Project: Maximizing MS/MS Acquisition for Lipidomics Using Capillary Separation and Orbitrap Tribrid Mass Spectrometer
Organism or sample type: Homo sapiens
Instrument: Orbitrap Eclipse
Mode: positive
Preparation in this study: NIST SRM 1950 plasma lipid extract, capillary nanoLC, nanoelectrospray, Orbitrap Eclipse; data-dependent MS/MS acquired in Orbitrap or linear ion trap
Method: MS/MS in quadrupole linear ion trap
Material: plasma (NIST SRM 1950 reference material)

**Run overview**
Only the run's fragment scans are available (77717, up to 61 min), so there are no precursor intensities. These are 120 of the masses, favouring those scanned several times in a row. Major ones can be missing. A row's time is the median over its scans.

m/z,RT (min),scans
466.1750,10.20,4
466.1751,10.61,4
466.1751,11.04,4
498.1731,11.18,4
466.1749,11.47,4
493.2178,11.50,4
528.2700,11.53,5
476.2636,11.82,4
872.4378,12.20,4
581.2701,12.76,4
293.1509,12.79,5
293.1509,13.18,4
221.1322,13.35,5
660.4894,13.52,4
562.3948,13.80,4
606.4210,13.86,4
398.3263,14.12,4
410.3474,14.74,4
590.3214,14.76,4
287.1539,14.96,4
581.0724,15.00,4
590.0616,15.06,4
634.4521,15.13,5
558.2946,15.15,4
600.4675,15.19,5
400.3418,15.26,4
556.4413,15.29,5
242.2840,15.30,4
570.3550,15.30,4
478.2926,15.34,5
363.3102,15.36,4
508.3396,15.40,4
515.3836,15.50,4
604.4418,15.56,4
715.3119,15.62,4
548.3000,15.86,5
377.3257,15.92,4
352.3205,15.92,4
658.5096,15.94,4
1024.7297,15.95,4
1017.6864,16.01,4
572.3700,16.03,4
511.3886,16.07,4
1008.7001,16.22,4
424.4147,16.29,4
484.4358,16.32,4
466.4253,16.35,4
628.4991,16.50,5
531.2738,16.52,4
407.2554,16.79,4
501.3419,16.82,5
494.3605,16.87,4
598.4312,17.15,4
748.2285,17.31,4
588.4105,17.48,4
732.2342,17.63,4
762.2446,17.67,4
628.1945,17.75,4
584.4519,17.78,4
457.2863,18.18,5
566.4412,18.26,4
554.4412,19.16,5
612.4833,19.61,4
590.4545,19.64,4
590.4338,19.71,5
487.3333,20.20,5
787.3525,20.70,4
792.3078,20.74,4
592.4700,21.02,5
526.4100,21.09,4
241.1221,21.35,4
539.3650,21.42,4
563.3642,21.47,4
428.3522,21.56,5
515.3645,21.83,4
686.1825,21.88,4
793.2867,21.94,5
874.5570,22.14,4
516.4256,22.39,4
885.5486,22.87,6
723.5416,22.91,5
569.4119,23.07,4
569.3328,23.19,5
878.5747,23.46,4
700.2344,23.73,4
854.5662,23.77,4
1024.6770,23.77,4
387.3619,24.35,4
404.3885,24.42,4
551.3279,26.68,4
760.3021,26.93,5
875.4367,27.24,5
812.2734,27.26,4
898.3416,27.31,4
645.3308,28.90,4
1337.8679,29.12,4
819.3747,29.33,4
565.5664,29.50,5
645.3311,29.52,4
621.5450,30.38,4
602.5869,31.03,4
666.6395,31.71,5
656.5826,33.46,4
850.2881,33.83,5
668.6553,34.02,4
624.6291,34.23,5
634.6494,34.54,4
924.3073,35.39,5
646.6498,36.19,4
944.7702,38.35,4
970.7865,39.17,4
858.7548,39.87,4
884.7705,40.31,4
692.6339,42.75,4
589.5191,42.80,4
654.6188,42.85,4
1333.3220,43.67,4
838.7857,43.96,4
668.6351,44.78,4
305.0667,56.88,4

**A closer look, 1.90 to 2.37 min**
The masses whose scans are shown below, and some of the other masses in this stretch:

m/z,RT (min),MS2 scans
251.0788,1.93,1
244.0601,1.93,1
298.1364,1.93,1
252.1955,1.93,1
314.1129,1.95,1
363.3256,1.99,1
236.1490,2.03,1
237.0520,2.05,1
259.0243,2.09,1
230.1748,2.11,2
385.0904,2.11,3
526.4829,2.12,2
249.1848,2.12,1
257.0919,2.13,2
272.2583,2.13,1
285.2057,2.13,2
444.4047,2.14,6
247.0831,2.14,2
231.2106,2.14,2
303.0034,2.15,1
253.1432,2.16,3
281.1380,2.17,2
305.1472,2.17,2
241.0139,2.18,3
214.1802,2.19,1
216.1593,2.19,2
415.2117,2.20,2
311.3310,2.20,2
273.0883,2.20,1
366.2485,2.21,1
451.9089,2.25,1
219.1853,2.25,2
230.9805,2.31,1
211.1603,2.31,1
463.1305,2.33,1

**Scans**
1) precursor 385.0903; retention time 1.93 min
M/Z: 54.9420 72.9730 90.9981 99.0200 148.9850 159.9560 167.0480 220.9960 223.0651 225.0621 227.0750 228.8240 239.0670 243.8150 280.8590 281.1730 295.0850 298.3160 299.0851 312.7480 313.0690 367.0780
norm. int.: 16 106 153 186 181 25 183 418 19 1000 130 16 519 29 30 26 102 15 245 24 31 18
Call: Likely siloxane background ion. A better scan would help confirm this. Estimated probability 0.93.

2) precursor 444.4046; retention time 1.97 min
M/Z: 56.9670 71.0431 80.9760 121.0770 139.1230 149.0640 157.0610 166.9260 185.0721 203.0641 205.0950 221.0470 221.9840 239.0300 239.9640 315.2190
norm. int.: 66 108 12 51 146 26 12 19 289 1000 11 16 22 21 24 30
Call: Best ion formula, uncertain: C26H54NO4+. A better scan would help confirm this. Some main peaks are unassigned, so the spectrum may be mixed.

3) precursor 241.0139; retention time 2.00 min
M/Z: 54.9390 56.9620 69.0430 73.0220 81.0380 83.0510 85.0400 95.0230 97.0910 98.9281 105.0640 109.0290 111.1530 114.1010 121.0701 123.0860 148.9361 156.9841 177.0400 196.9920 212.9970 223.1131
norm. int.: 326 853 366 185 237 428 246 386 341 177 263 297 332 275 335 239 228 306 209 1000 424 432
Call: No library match. No formula scored well.

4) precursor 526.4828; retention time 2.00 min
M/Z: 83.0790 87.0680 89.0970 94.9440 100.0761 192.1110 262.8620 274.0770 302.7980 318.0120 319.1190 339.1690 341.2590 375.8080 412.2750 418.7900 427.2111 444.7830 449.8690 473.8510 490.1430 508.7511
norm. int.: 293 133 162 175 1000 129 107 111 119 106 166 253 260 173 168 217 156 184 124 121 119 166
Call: Best ion formula, uncertain: C32H64NO4+. Some main peaks are unassigned, so the spectrum may be mixed.

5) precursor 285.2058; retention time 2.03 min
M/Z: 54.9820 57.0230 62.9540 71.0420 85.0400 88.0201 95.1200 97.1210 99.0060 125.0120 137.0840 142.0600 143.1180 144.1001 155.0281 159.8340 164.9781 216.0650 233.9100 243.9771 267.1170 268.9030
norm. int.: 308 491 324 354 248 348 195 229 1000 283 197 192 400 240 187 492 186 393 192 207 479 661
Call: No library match. No formula scored well.

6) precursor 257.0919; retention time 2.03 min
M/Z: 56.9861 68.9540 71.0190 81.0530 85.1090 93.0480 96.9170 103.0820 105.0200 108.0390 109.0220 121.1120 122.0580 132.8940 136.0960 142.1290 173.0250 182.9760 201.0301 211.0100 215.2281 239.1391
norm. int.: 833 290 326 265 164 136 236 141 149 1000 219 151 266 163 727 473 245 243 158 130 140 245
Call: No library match. No formula scored well.

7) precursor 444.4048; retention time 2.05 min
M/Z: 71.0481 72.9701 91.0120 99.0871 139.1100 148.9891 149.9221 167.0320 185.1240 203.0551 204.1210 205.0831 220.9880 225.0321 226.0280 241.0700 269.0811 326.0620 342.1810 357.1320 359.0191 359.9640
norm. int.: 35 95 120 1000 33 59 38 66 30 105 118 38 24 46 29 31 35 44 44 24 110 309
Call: Best ion formula, uncertain: C26H54NO4+. Some main peaks are unassigned, so the spectrum may be mixed.

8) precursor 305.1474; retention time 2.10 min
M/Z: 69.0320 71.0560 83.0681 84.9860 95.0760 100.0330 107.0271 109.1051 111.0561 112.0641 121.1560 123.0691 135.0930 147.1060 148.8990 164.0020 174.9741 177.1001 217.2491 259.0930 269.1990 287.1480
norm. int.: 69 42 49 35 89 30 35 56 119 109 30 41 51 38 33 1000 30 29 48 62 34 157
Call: Best ion formula, uncertain: C14H22N2NaO4+. This ion alone may not settle the call. Some main peaks are unassigned, so the spectrum may be mixed.

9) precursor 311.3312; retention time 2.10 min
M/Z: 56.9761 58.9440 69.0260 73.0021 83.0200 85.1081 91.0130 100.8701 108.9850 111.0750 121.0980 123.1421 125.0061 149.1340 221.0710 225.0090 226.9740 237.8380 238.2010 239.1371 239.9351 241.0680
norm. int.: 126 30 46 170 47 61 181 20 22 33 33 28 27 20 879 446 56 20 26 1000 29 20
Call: Likely siloxane background ion. A better scan would help confirm this. Estimated probability 0.93.

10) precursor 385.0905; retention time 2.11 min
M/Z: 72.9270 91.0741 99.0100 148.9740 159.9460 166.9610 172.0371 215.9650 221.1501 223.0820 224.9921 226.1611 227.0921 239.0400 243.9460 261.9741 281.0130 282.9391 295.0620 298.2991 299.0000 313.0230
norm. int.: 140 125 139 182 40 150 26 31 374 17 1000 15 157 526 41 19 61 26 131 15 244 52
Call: Likely siloxane background ion. A better scan would help confirm this. Estimated probability 0.93.

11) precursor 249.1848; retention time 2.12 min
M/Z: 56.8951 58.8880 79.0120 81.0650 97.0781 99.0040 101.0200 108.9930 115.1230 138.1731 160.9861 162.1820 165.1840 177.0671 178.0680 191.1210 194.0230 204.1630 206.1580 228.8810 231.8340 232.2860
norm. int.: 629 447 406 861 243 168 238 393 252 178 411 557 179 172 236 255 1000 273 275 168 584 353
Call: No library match. No formula scored well. Losses from the precursor: CH3NO to 204.1630.

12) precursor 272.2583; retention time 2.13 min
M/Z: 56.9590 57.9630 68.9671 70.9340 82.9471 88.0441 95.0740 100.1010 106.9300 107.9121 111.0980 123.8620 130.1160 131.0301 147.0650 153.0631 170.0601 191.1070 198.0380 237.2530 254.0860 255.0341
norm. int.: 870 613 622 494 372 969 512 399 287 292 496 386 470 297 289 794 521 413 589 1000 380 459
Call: Best ion formula, uncertain: C16H34NO2+. Some main peaks are unassigned, so the spectrum may be mixed.

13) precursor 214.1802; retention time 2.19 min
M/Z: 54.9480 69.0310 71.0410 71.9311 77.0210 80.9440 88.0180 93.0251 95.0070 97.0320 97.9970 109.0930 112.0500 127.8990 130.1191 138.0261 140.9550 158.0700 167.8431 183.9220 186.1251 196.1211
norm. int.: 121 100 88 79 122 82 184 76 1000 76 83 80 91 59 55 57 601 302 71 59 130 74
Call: Best ion formula, uncertain: C12H24NO2+. Some main peaks are unassigned, so the spectrum may be mixed.

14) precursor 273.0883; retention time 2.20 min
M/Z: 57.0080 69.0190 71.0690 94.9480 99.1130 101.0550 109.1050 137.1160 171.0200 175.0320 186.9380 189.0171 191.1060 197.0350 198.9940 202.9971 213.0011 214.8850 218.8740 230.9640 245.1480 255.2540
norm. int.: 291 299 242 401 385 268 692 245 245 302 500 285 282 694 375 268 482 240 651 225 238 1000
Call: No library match. No formula scored well.

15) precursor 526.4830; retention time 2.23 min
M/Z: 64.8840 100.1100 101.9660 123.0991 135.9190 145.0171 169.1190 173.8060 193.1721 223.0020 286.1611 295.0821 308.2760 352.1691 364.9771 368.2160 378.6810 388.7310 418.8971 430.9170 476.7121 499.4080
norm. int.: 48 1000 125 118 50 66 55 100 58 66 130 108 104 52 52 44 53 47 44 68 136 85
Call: Best ion formula, uncertain: C32H64NO4+. Some main peaks are unassigned, so the spectrum may be mixed.

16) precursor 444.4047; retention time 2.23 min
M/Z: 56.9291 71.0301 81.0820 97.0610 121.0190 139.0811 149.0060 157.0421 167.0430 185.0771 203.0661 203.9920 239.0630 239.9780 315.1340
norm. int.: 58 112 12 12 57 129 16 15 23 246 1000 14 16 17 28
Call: Ion formula C26H54NO4+; adduct and structure open. A better scan would help confirm this. Some main peaks are unassigned, so the spectrum may be mixed.

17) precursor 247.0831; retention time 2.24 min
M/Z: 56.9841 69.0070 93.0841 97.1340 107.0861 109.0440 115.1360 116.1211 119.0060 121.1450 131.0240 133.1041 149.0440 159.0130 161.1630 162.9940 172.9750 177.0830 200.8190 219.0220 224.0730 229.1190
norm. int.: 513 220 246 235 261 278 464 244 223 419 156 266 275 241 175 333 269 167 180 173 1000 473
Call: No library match. No formula scored well.

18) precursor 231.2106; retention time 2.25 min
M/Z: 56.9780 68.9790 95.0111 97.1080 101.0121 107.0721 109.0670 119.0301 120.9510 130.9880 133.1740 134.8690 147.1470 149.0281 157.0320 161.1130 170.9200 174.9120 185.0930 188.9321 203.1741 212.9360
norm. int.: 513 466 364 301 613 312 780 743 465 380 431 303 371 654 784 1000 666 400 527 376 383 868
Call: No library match. No formula scored well.

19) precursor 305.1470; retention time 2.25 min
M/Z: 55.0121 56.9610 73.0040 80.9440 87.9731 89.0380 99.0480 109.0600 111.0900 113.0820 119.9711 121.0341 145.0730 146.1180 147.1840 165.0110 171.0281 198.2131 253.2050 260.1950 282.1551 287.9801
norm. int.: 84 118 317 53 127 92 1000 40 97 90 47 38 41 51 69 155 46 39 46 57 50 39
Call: Best ion formula, uncertain: C14H22N2NaO4+. This ion alone may not settle the call. Some main peaks are unassigned, so the spectrum may be mixed.

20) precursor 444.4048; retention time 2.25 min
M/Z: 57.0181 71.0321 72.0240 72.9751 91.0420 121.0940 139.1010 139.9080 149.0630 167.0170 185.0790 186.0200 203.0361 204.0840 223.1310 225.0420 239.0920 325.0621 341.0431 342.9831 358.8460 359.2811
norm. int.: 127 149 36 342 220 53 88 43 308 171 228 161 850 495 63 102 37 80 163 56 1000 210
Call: Ion formula C26H54NO4+; adduct and structure open. A better scan would help confirm this. Some main peaks are unassigned, so the spectrum may be mixed.

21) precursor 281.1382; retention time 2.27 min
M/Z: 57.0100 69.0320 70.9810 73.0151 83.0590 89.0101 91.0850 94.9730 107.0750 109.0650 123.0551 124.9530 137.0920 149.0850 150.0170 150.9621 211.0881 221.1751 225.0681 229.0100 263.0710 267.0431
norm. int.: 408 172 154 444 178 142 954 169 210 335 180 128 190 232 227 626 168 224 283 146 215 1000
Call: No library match. No formula scored well.

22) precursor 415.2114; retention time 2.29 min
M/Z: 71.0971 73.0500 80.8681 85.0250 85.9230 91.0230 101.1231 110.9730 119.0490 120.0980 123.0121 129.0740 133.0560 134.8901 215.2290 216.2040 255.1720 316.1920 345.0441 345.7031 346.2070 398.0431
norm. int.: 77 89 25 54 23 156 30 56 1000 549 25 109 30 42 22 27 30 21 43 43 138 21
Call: Best ion formula, uncertain: C24H31O6+. Estimated probability 0.57.
Peaks:
- 119.0490 = C8H7O+
Structure candidates for C24H30O6 [M+H]+, most likely first:
- Cc1cccc(C(=O)OOC(C)(C)CCC(C)(C)OOC(=O)c2cccc(C)c2)c1, p=0.13
- none of these, p=0.87

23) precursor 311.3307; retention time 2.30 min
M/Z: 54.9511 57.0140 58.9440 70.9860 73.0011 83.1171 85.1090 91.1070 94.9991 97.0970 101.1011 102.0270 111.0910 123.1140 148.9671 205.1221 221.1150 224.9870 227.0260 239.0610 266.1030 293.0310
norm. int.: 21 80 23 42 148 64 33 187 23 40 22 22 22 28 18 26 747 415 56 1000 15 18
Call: Likely siloxane background ion. A better scan would help confirm this. Estimated probability 0.93.

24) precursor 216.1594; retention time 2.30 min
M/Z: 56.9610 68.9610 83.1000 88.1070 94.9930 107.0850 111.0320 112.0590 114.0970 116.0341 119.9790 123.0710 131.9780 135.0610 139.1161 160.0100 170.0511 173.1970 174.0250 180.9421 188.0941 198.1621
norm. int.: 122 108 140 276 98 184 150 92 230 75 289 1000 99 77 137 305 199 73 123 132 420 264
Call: Best ion formula, uncertain: C11H22NO3+. Some main peaks are unassigned, so the spectrum may be mixed.

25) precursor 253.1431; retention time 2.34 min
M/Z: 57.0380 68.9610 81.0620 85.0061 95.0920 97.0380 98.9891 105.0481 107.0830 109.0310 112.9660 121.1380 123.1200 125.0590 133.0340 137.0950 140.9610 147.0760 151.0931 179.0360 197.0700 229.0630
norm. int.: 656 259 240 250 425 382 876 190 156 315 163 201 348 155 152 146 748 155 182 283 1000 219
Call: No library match. No formula scored well.

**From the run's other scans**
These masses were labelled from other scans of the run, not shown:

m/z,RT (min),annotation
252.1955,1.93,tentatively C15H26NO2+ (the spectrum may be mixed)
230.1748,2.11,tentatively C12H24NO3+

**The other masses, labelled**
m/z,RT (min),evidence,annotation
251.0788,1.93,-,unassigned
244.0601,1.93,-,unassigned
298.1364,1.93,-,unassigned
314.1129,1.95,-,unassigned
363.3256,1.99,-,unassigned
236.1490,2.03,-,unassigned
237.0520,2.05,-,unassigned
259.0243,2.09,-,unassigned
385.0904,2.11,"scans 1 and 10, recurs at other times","probably a siloxane background ion (perhaps background, or a peak's tail)"
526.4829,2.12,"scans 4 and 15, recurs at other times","tentatively C32H64NO4+ (the spectrum may be mixed) (perhaps background, or a peak's tail)"
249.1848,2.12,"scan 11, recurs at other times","unassigned (perhaps background, or a peak's tail)"
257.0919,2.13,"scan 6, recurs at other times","unassigned (perhaps background, or a peak's tail)"
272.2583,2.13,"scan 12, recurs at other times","tentatively C16H34NO2+ (the spectrum may be mixed) (perhaps background, or a peak's tail)"
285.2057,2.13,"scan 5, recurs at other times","unassigned (perhaps background, or a peak's tail)"
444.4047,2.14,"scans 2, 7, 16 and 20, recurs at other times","tentatively C26H54NO4+ (the spectrum may be mixed) (perhaps background, or a peak's tail)"
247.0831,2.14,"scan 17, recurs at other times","unassigned (perhaps background, or a peak's tail)"
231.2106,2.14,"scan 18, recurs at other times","unassigned (perhaps background, or a peak's tail)"
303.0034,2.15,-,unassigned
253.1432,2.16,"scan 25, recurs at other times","unassigned (perhaps background, or a peak's tail)"
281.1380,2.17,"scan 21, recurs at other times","unassigned (perhaps background, or a peak's tail)"
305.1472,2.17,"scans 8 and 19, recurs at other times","tentatively C14H22N2NaO4+ (the spectrum may be mixed) (perhaps background, or a peak's tail)"
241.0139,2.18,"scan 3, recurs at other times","unassigned (perhaps background, or a peak's tail)"
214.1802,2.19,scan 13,tentatively C12H24NO2+ (the spectrum may be mixed)
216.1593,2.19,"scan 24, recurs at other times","tentatively C11H22NO3+ (the spectrum may be mixed) (perhaps background, or a peak's tail)"
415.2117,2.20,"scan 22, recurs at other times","tentatively C24H31O6+ (perhaps background, or a peak's tail)"
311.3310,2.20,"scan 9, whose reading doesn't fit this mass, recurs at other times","unassigned (perhaps background, or a peak's tail)"
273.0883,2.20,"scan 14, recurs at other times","unassigned (perhaps background, or a peak's tail)"
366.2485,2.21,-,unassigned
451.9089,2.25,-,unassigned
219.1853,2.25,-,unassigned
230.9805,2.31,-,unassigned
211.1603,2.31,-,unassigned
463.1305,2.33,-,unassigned